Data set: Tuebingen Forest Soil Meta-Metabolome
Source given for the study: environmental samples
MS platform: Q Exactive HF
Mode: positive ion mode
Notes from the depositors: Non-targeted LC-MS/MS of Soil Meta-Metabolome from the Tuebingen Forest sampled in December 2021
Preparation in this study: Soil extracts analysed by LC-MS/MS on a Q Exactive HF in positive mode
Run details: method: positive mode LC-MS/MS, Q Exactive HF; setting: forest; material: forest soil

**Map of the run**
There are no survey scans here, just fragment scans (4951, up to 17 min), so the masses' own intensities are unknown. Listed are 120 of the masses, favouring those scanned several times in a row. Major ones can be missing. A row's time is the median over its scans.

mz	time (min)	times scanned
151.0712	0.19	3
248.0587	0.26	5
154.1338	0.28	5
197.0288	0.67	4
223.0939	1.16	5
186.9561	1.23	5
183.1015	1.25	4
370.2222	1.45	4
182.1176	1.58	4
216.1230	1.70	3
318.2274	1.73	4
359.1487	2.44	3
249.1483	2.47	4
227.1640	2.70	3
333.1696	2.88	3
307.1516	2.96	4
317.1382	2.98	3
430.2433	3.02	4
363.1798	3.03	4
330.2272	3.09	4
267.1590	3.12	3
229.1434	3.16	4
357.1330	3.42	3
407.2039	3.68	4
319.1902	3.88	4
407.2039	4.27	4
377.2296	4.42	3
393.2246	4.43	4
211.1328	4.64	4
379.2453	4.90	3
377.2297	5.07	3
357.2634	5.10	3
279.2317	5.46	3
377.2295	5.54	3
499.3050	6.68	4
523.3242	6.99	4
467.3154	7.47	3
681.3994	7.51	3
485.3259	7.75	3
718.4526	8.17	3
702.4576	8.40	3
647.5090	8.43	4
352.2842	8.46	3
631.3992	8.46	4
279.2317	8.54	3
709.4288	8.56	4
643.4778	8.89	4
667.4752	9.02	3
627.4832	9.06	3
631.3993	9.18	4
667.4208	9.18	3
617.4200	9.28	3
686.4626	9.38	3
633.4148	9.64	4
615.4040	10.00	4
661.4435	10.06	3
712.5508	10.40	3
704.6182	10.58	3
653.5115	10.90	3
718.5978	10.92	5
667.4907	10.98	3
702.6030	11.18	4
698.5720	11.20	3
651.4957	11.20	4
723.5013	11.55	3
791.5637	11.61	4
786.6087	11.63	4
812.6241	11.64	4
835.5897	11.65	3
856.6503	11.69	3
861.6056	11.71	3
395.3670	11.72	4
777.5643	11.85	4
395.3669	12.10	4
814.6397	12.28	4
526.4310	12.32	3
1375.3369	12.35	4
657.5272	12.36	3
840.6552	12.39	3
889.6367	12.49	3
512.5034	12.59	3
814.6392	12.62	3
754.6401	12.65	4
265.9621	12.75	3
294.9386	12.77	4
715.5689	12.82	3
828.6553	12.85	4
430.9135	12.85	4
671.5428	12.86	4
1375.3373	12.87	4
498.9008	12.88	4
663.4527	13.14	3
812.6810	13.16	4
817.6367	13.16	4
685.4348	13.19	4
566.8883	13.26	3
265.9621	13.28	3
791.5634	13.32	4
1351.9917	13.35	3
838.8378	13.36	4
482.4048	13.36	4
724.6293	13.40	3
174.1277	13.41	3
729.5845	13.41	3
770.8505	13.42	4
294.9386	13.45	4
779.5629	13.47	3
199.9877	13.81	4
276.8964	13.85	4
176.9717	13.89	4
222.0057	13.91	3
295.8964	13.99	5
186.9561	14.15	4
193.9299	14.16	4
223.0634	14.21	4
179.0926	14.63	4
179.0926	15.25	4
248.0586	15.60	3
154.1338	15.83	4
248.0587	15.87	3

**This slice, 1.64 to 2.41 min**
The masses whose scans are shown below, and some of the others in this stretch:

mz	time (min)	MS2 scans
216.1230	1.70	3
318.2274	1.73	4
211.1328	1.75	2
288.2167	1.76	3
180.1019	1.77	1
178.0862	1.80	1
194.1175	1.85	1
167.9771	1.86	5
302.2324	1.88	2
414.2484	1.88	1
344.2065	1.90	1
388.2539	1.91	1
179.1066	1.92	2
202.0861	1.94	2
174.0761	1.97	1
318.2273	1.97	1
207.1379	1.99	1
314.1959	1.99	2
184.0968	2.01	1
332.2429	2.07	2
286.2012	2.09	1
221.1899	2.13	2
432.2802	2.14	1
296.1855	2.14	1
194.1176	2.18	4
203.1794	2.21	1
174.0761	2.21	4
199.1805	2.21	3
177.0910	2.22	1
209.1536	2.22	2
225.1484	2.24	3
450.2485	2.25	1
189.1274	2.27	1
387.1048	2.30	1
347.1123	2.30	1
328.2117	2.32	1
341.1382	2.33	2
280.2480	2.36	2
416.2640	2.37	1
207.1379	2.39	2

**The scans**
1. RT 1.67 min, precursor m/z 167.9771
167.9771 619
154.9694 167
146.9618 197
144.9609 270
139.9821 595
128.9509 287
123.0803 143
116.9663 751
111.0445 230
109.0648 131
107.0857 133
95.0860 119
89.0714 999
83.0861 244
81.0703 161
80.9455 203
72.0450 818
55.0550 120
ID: Neutral losses: CO to 139.9821.

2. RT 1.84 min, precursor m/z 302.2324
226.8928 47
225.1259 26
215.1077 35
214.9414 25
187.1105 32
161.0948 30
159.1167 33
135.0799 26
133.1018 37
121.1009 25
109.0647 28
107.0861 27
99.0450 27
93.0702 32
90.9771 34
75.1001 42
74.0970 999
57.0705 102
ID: Ion formula C16H32NO4+; adduct and structure open.
Annotated peaks:
57.0705 C4H9+

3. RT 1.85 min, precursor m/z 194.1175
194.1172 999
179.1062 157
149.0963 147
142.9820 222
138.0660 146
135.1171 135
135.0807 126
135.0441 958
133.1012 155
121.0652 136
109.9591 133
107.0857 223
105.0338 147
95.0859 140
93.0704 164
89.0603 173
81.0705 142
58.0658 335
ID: Ion formula C11H16NO2+; adduct and structure open.
Annotated peaks:
194.1172 C11H16NO2+ (precursor)
135.0807 C9H11O+ (C2H5NO lost)
135.0441 C8H7O2+ (C3H9N lost)
121.0652 C8H9O+ (C3H7NO lost)
107.0857 C8H11+ (C3H5NO2 lost)
105.0338 C7H5O+ (C4H11NO lost)
95.0859 C7H11+ (C4H5NO2 lost)
93.0704 C7H9+
81.0705 C6H9+
58.0658 C3H8N+

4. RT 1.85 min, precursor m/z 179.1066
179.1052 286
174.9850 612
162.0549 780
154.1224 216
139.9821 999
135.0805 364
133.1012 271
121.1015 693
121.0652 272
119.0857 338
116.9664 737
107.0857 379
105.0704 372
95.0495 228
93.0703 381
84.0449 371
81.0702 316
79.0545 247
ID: Likely formula C11H14O2 ([M+H]+, ion C11H15O2+).
Annotated peaks:
179.1052 C11H15O2+ (precursor)
135.0805 C9H11O+ (C2H4O lost)
121.0652 C8H9O+ (C3H6O lost)
119.0857 C9H11+ (C2H4O2 lost)
107.0857 C8H11+ (C3H4O2 lost)
105.0704 C8H9+ (C3H6O2 lost)
95.0495 C6H7O+ (C5H8O lost)
93.0703 C7H9+ (C4H6O2 lost)
81.0702 C6H9+ (C5H6O2 lost)
79.0545 C6H7+

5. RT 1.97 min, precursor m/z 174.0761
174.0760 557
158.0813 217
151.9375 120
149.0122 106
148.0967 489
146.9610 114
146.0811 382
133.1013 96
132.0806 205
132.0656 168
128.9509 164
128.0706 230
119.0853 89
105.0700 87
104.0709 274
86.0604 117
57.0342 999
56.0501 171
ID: Ion formula C7H12NO4+; adduct and structure open.
Annotated peaks:
174.0760 C7H12NO4+ (precursor)
146.0811 C6H12NO3+ (CO lost)
132.0656 C5H10NO3+ (C2H2O lost)
128.0706 C6H10NO2+ (CH2O2 lost)
104.0709 C4H10NO2+ (C3H2O2 lost)
86.0604 C4H8NO+ (C3H4O3 lost)
57.0342 C3H5O+
56.0501 C3H6N+

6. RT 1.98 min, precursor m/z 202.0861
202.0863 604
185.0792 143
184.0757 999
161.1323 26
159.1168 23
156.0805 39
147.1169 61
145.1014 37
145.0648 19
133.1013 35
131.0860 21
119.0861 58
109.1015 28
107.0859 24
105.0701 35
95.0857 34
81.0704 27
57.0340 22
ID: Level 4: C12H11NO2 | [M+H]+.
Annotated peaks:
202.0863 C12H12NO2+ (precursor)
184.0757 C12H10NO+ (H2O lost)
119.0861 C9H11+ (C3HNO2 lost)

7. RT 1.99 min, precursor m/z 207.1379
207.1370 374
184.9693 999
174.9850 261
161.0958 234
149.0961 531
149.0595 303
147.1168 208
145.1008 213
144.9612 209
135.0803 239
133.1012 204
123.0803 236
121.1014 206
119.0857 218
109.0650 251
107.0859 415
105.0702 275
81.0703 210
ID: Likely formula C13H18O2 ([M+H]+, ion C13H19O2+).
Annotated peaks:
207.1370 C13H19O2+ (precursor)
161.0958 C11H13O+ (C2H6O lost)
149.0595 C9H9O2+ (C4H10 lost)
135.0803 C9H11O+ (C4H8O lost)
123.0803 C8H11O+ (C5H8O lost)
119.0857 C9H11+ (C4H8O2 lost)
109.0650 C7H9O+ (C6H10O lost)
107.0859 C8H11+
105.0702 C8H9+
81.0703 C6H9+
Chance of each structure for C13H18O2 [M+H]+:
CC1=CCC2(O1)C(C)=CC(=O)CC2(C)C, p=0.17
CC(=O)C=C=C1C(C)=CC(O)CC1(C)C, p=0.08
4-Oxo-b-ionone, CC(=O)C=CC1=C(C)C(=O)CCC1(C)C, p=0.04
none of these, p=0.71

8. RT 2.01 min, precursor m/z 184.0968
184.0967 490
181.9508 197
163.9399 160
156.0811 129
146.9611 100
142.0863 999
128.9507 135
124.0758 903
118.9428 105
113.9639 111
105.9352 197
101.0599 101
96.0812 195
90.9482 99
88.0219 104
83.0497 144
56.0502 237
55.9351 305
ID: Likely formula C9H13NO3 ([M+H]+, ion C9H14NO3+).
Annotated peaks:
184.0967 C9H14NO3+ (precursor)
142.0863 C7H12NO2+ (C2H2O lost)
124.0758 C7H10NO+ (C2H4O2 lost)
101.0599 C5H9O2+ (C4H5NO lost)
96.0812 C6H10N+ (C3H4O3 lost)
83.0497 C5H7O+
56.0502 C3H6N+
Chance of each structure for C9H13NO3 [M+H]+:
(3-oxo-8-azabicyclo[3.2.1]octan-6-yl) acetate, CC(=O)OC1CC2CC(=O)CC1N2, p=0.15
none of these, p=0.85

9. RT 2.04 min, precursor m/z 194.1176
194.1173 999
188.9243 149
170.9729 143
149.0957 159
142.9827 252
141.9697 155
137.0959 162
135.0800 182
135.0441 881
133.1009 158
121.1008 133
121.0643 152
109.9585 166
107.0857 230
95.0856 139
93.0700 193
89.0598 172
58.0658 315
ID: Ion formula C11H16NO2+; adduct and structure open.
Annotated peaks:
194.1173 C11H16NO2+ (precursor)
137.0959 C9H13O+ (C2H3NO lost)
135.0800 C9H11O+ (C2H5NO lost)
135.0441 C8H7O2+ (C3H9N lost)
121.0643 C8H9O+ (C3H7NO lost)
107.0857 C8H11+ (C3H5NO2 lost)
95.0856 C7H11+ (C4H5NO2 lost)
93.0700 C7H9+
58.0658 C3H8N+

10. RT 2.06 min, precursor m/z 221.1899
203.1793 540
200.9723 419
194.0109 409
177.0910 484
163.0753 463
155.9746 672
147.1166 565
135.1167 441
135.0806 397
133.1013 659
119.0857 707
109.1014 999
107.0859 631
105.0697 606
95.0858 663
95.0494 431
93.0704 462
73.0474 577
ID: Ion formula C15H25O+; adduct and structure open.
Annotated peaks:
203.1793 C15H23+ (H2O lost)
135.0806 C9H11O+ (C6H14 lost)
119.0857 C9H11+
109.1014 C8H13+
107.0859 C8H11+
105.0697 C8H9+
95.0858 C7H11+
95.0494 C6H7O+
93.0704 C7H9+
Chance of each structure for C15H24O [M+H]+:
b-Caryophyllene oxide, C=C1CCC2OC2(C)CCC2C1CC2(C)C, p=0.10
none of these, p=0.90

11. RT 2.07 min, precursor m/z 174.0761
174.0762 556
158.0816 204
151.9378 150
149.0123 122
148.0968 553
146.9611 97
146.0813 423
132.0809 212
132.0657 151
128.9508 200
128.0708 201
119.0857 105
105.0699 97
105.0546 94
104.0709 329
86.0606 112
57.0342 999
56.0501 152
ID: Ion formula C7H12NO4+; adduct and structure open.
Annotated peaks:
174.0762 C7H12NO4+ (precursor)
146.0813 C6H12NO3+ (CO lost)
132.0657 C5H10NO3+ (C2H2O lost)
128.0708 C6H10NO2+ (CH2O2 lost)
105.0546 C4H9O3+ (C3H3NO lost)
104.0709 C4H10NO2+ (C3H2O2 lost)
86.0606 C4H8NO+ (C3H4O3 lost)
57.0342 C3H5O+
56.0501 C3H6N+

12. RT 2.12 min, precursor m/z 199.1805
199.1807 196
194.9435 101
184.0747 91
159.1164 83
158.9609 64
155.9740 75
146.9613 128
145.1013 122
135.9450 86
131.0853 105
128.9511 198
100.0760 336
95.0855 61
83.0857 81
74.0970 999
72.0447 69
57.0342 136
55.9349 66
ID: Likely formula C11H22N2O ([M+H]+, ion C11H23N2O+). Class: Organic carbonic acids and derivatives.
Annotated peaks:
199.1807 C11H23N2O+ (precursor)
100.0760 C5H10NO+ (C6H13N lost)
95.0855 C7H11+
83.0857 C6H11+
74.0970 C4H12N+
72.0447 C3H6NO+
57.0342 C3H5O+
Chance of each structure for C11H22N2O [M+H]+:
3-cyclohexyl-1,1-diethylurea, CCN(CC)C(=O)NC1CCCCC1, p=0.45
none of these, p=0.55

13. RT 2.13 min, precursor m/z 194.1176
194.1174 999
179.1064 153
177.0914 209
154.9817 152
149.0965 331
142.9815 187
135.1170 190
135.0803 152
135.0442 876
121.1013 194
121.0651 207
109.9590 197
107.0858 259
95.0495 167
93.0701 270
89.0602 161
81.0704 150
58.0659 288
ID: Ion formula C11H16NO2+; adduct and structure open.
Annotated peaks:
194.1174 C11H16NO2+ (precursor)
177.0914 C11H13O2+ (NH3 lost)
135.0803 C9H11O+ (C2H5NO lost)
135.0442 C8H7O2+ (C3H9N lost)
121.0651 C8H9O+ (C3H7NO lost)
107.0858 C8H11+ (C3H5NO2 lost)
95.0495 C6H7O+ (C5H9NO lost)
93.0701 C7H9+
81.0704 C6H9+
58.0659 C3H8N+
Chance of each structure:
1,3-Benzodioxolylbutanamine, CCC(N)Cc1ccc2c(c1)OCO2 as [M+H]+, p=0.08
cyclopropyl-(4-methoxyphenyl)methanone, COc1ccc(C(=O)C2CC2)cc1 as [M+NH4]+, p=0.03
none of these, p=0.89

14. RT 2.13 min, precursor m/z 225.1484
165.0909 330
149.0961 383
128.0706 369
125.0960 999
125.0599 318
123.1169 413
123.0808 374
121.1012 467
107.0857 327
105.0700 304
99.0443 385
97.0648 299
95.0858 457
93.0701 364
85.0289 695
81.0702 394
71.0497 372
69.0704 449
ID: Likely formula C13H20O3 ([M+H]+, ion C13H21O3+).
Annotated peaks:
165.0909 C10H13O2+ (C3H8O lost)
125.0960 C8H13O+
125.0599 C7H9O2+
123.0808 C8H11O+
107.0857 C8H11+
105.0700 C8H9+
99.0443 C5H7O2+
97.0648 C6H9O+
95.0858 C7H11+
93.0701 C7H9+
85.0289 C4H5O2+
81.0702 C6H9+
71.0497 C4H7O+
69.0704 C5H9+

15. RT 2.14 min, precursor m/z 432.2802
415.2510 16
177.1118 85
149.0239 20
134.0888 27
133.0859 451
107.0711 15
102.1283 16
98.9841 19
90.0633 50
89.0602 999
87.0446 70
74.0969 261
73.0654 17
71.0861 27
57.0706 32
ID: Ion formula C18H42NO10+; adduct and structure open. Class: Organooxygen compounds.
Annotated peaks:
177.1118 C8H17O4+
89.0602 C4H9O2+
87.0446 C4H7O2+

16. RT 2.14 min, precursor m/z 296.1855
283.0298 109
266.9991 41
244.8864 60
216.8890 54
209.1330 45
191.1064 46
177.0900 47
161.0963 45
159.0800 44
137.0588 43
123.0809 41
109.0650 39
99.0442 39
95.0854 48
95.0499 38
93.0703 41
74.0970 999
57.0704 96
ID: Likely formula C16H25NO4 ([M+H]+, ion C16H26NO4+).
Annotated peaks:
191.1064 C12H15O2+
161.0963 C11H13O+
159.0800 C11H11O+
123.0809 C8H11O+
95.0854 C7H11+
93.0703 C7H9+
74.0970 C4H12N+
57.0704 C4H9+

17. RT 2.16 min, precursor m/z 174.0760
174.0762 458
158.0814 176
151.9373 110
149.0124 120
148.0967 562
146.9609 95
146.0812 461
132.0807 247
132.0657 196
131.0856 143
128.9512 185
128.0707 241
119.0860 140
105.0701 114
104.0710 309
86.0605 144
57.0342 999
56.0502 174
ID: Ion formula C7H12NO4+; adduct and structure open.
Annotated peaks:
174.0762 C7H12NO4+ (precursor)
146.0812 C6H12NO3+ (CO lost)
132.0657 C5H10NO3+ (C2H2O lost)
128.0707 C6H10NO2+ (CH2O2 lost)
104.0710 C4H10NO2+ (C3H2O2 lost)
86.0605 C4H8NO+ (C3H4O3 lost)
57.0342 C3H5O+
56.0502 C3H6N+

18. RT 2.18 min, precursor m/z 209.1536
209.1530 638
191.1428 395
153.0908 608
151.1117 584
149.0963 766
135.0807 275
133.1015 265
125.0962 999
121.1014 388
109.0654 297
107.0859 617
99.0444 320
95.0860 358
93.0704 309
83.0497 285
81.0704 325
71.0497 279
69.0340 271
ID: Ion formula C13H21O2+; adduct and structure open.
Annotated peaks:
209.1530 C13H21O2+ (precursor)
191.1428 C13H19O+ (H2O lost)
153.0908 C9H13O2+ (C4H8 lost)
151.1117 C10H15O+ (C3H6O lost)
135.0807 C9H11O+ (C4H10O lost)
125.0962 C8H13O+ (C5H8O lost)
109.0654 C7H9O+
107.0859 C8H11+
99.0444 C5H7O2+
95.0860 C7H11+
93.0704 C7H9+
83.0497 C5H7O+
81.0704 C6H9+
71.0497 C4H7O+
69.0340 C4H5O+

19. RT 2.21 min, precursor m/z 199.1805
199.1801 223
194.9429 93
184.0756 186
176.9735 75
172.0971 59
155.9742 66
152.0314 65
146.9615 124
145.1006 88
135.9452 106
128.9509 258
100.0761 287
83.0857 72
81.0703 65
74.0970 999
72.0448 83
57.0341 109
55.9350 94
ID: Likely formula C11H22N2O ([M+H]+, ion C11H23N2O+). Class: Organic carbonic acids and derivatives.
Annotated peaks:
199.1801 C11H23N2O+ (precursor)
100.0761 C5H10NO+ (C6H13N lost)
83.0857 C6H11+
81.0703 C6H9+
74.0970 C4H12N+
72.0448 C3H6NO+
57.0341 C3H5O+
Chance of each structure for C11H22N2O [M+H]+:
3-cyclohexyl-1,1-diethylurea, CCN(CC)C(=O)NC1CCCCC1, p=0.45
none of these, p=0.55

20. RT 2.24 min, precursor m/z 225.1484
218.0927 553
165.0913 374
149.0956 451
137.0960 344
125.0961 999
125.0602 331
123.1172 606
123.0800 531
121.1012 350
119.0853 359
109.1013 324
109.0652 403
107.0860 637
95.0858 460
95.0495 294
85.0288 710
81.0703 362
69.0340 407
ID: Ion formula C13H21O3+; adduct and structure open.
Annotated peaks:
165.0913 C10H13O2+ (C3H8O lost)
137.0960 C9H13O+ (C4H8O2 lost)
125.0961 C8H13O+
125.0602 C7H9O2+
123.0800 C8H11O+
119.0853 C9H11+
109.1013 C8H13+
109.0652 C7H9O+
107.0860 C8H11+
95.0858 C7H11+
95.0495 C6H7O+
85.0288 C4H5O2+
81.0703 C6H9+
69.0340 C4H5O+

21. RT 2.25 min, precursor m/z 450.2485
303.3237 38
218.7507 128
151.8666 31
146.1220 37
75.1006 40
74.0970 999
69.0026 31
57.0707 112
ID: Ranked ion formulas (unconfirmed): C24H36NO7+ 0.20. Fragments with one fitting formula: 74.0970 C4H12N+.

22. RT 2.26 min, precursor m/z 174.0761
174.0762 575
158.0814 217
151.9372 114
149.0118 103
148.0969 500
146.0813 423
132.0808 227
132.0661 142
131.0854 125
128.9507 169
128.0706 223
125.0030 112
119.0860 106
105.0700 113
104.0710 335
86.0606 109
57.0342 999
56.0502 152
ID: Ion formula C7H12NO4+; adduct and structure open.
Annotated peaks:
174.0762 C7H12NO4+ (precursor)
146.0813 C6H12NO3+ (CO lost)
132.0661 C5H10NO3+ (C2H2O lost)
128.0706 C6H10NO2+ (CH2O2 lost)
104.0710 C4H10NO2+ (C3H2O2 lost)
86.0606 C4H8NO+ (C3H4O3 lost)
57.0342 C3H5O+
56.0502 C3H6N+

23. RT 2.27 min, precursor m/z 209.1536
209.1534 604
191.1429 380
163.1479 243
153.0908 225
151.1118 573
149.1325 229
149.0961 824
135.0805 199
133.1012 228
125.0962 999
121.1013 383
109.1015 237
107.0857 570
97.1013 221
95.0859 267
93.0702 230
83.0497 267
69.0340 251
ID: Ion formula C13H21O2+; adduct and structure open.
Annotated peaks:
209.1534 C13H21O2+ (precursor)
191.1429 C13H19O+ (H2O lost)
163.1479 C12H19+ (CH2O2 lost)
153.0908 C9H13O2+ (C4H8 lost)
151.1118 C10H15O+ (C3H6O lost)
149.1325 C11H17+ (C2H4O2 lost)
135.0805 C9H11O+ (C4H10O lost)
125.0962 C8H13O+ (C5H8O lost)
109.1015 C8H13+
107.0857 C8H11+
97.1013 C7H13+
95.0859 C7H11+
93.0702 C7H9+
83.0497 C5H7O+
69.0340 C4H5O+

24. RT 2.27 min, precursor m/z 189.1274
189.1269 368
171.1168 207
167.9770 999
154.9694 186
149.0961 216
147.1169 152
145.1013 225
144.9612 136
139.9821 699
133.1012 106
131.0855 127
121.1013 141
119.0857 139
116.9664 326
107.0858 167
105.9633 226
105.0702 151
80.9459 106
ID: Tentative composition C13H17O+. Some main peaks are unassigned, so the spectrum may be mixed.

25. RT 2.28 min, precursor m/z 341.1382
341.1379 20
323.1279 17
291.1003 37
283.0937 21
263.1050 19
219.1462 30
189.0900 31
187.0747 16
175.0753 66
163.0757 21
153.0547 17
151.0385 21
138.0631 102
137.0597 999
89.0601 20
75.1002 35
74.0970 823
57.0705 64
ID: Ion formula C20H21O5+; adduct and structure open. This ion alone may not settle the call.
Annotated peaks:
341.1379 C20H21O5+ (precursor)
175.0753 C11H11O2+
137.0597 C8H9O2+
57.0705 C4H9+

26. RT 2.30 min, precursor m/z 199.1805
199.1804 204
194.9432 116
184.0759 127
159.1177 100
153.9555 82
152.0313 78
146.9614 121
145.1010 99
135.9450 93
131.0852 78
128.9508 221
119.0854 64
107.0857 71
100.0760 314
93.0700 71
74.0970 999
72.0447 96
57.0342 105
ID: Likely formula C11H22N2O ([M+H]+, ion C11H23N2O+). Class: Organic carbonic acids and derivatives.
Annotated peaks:
199.1804 C11H23N2O+ (precursor)
107.0857 C8H11+
100.0760 C5H10NO+ (C6H13N lost)
93.0700 C7H9+
74.0970 C4H12N+
72.0447 C3H6NO+
57.0342 C3H5O+
Chance of each structure for C11H22N2O [M+H]+:
3-cyclohexyl-1,1-diethylurea, CCN(CC)C(=O)NC1CCCCC1, p=0.45
none of these, p=0.55

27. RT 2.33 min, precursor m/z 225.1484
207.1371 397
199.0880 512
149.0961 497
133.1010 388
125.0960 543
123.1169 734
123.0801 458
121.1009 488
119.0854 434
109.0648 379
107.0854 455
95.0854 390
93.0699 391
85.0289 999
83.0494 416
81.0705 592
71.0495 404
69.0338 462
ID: Likely formula C13H20O3 ([M+H]+, ion C13H21O3+).
Annotated peaks:
125.0960 C8H13O+
123.0801 C8H11O+
119.0854 C9H11+
109.0648 C7H9O+
107.0854 C8H11+
95.0854 C7H11+
93.0699 C7H9+
85.0289 C4H5O2+
83.0494 C5H7O+
81.0705 C6H9+
71.0495 C4H7O+
69.0338 C4H5O+

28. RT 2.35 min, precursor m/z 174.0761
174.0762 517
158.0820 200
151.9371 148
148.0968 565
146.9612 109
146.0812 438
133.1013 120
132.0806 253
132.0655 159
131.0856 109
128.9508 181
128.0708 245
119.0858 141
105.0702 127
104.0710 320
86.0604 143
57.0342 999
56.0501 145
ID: Ion formula C7H12NO4+; adduct and structure open.
Annotated peaks:
174.0762 C7H12NO4+ (precursor)
146.0812 C6H12NO3+ (CO lost)
132.0655 C5H10NO3+ (C2H2O lost)
128.0708 C6H10NO2+ (CH2O2 lost)
104.0710 C4H10NO2+ (C3H2O2 lost)
86.0604 C4H8NO+ (C3H4O3 lost)
57.0342 C3H5O+
56.0501 C3H6N+

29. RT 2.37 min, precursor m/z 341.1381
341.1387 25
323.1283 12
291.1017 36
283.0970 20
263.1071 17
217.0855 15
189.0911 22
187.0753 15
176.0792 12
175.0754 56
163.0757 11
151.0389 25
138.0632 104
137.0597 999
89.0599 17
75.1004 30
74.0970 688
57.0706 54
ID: Ion formula C20H21O5+; adduct and structure open.
Annotated peaks:
341.1387 C20H21O5+ (precursor)
175.0754 C11H11O2+
137.0597 C8H9O2+
57.0706 C4H9+

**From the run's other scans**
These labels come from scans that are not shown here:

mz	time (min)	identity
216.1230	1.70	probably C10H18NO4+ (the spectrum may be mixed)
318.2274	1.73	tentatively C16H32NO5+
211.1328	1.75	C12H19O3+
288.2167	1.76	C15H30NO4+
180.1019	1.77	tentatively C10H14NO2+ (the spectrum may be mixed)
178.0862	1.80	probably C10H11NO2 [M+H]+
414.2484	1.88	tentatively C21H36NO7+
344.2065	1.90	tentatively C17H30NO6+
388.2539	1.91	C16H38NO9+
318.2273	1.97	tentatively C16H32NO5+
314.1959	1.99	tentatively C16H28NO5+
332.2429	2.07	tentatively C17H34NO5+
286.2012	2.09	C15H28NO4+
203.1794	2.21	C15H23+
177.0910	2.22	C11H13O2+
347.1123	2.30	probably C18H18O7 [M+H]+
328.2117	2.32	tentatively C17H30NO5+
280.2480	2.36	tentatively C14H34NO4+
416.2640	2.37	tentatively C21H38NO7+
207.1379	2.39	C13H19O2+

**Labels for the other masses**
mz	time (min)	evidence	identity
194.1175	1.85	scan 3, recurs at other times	C11H16NO2+ (perhaps background, or a peak's tail)
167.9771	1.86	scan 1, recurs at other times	unlabelled (perhaps background, or a peak's tail)
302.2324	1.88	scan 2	C16H32NO4+
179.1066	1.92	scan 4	probably C11H14O2 [M+H]+
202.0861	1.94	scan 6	probably C12H11NO2 [M+H]+
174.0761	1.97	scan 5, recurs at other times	C7H12NO4+ (perhaps background, or a peak's tail)
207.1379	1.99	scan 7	probably C13H18O2 [M+H]+
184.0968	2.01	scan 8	probably C9H13NO3 [M+H]+
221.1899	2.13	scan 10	C15H25O+
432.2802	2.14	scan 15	C18H42NO10+
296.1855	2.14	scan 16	probably C16H25NO4 [M+H]+
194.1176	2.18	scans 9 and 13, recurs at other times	C11H16NO2+ (perhaps background, or a peak's tail)
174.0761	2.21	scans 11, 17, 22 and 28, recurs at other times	C7H12NO4+ (perhaps background, or a peak's tail)
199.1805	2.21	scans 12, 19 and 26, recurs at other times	probably C11H22N2O [M+H]+ (perhaps background, or a peak's tail)
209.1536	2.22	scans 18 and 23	C13H21O2+
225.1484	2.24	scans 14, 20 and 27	probably C13H20O3 [M+H]+
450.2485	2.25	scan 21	unlabelled
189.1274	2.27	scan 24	tentatively C13H17O+ (the spectrum may be mixed)
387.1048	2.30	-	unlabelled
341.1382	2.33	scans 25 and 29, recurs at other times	probably C20H21O5+ (perhaps background, or a peak's tail)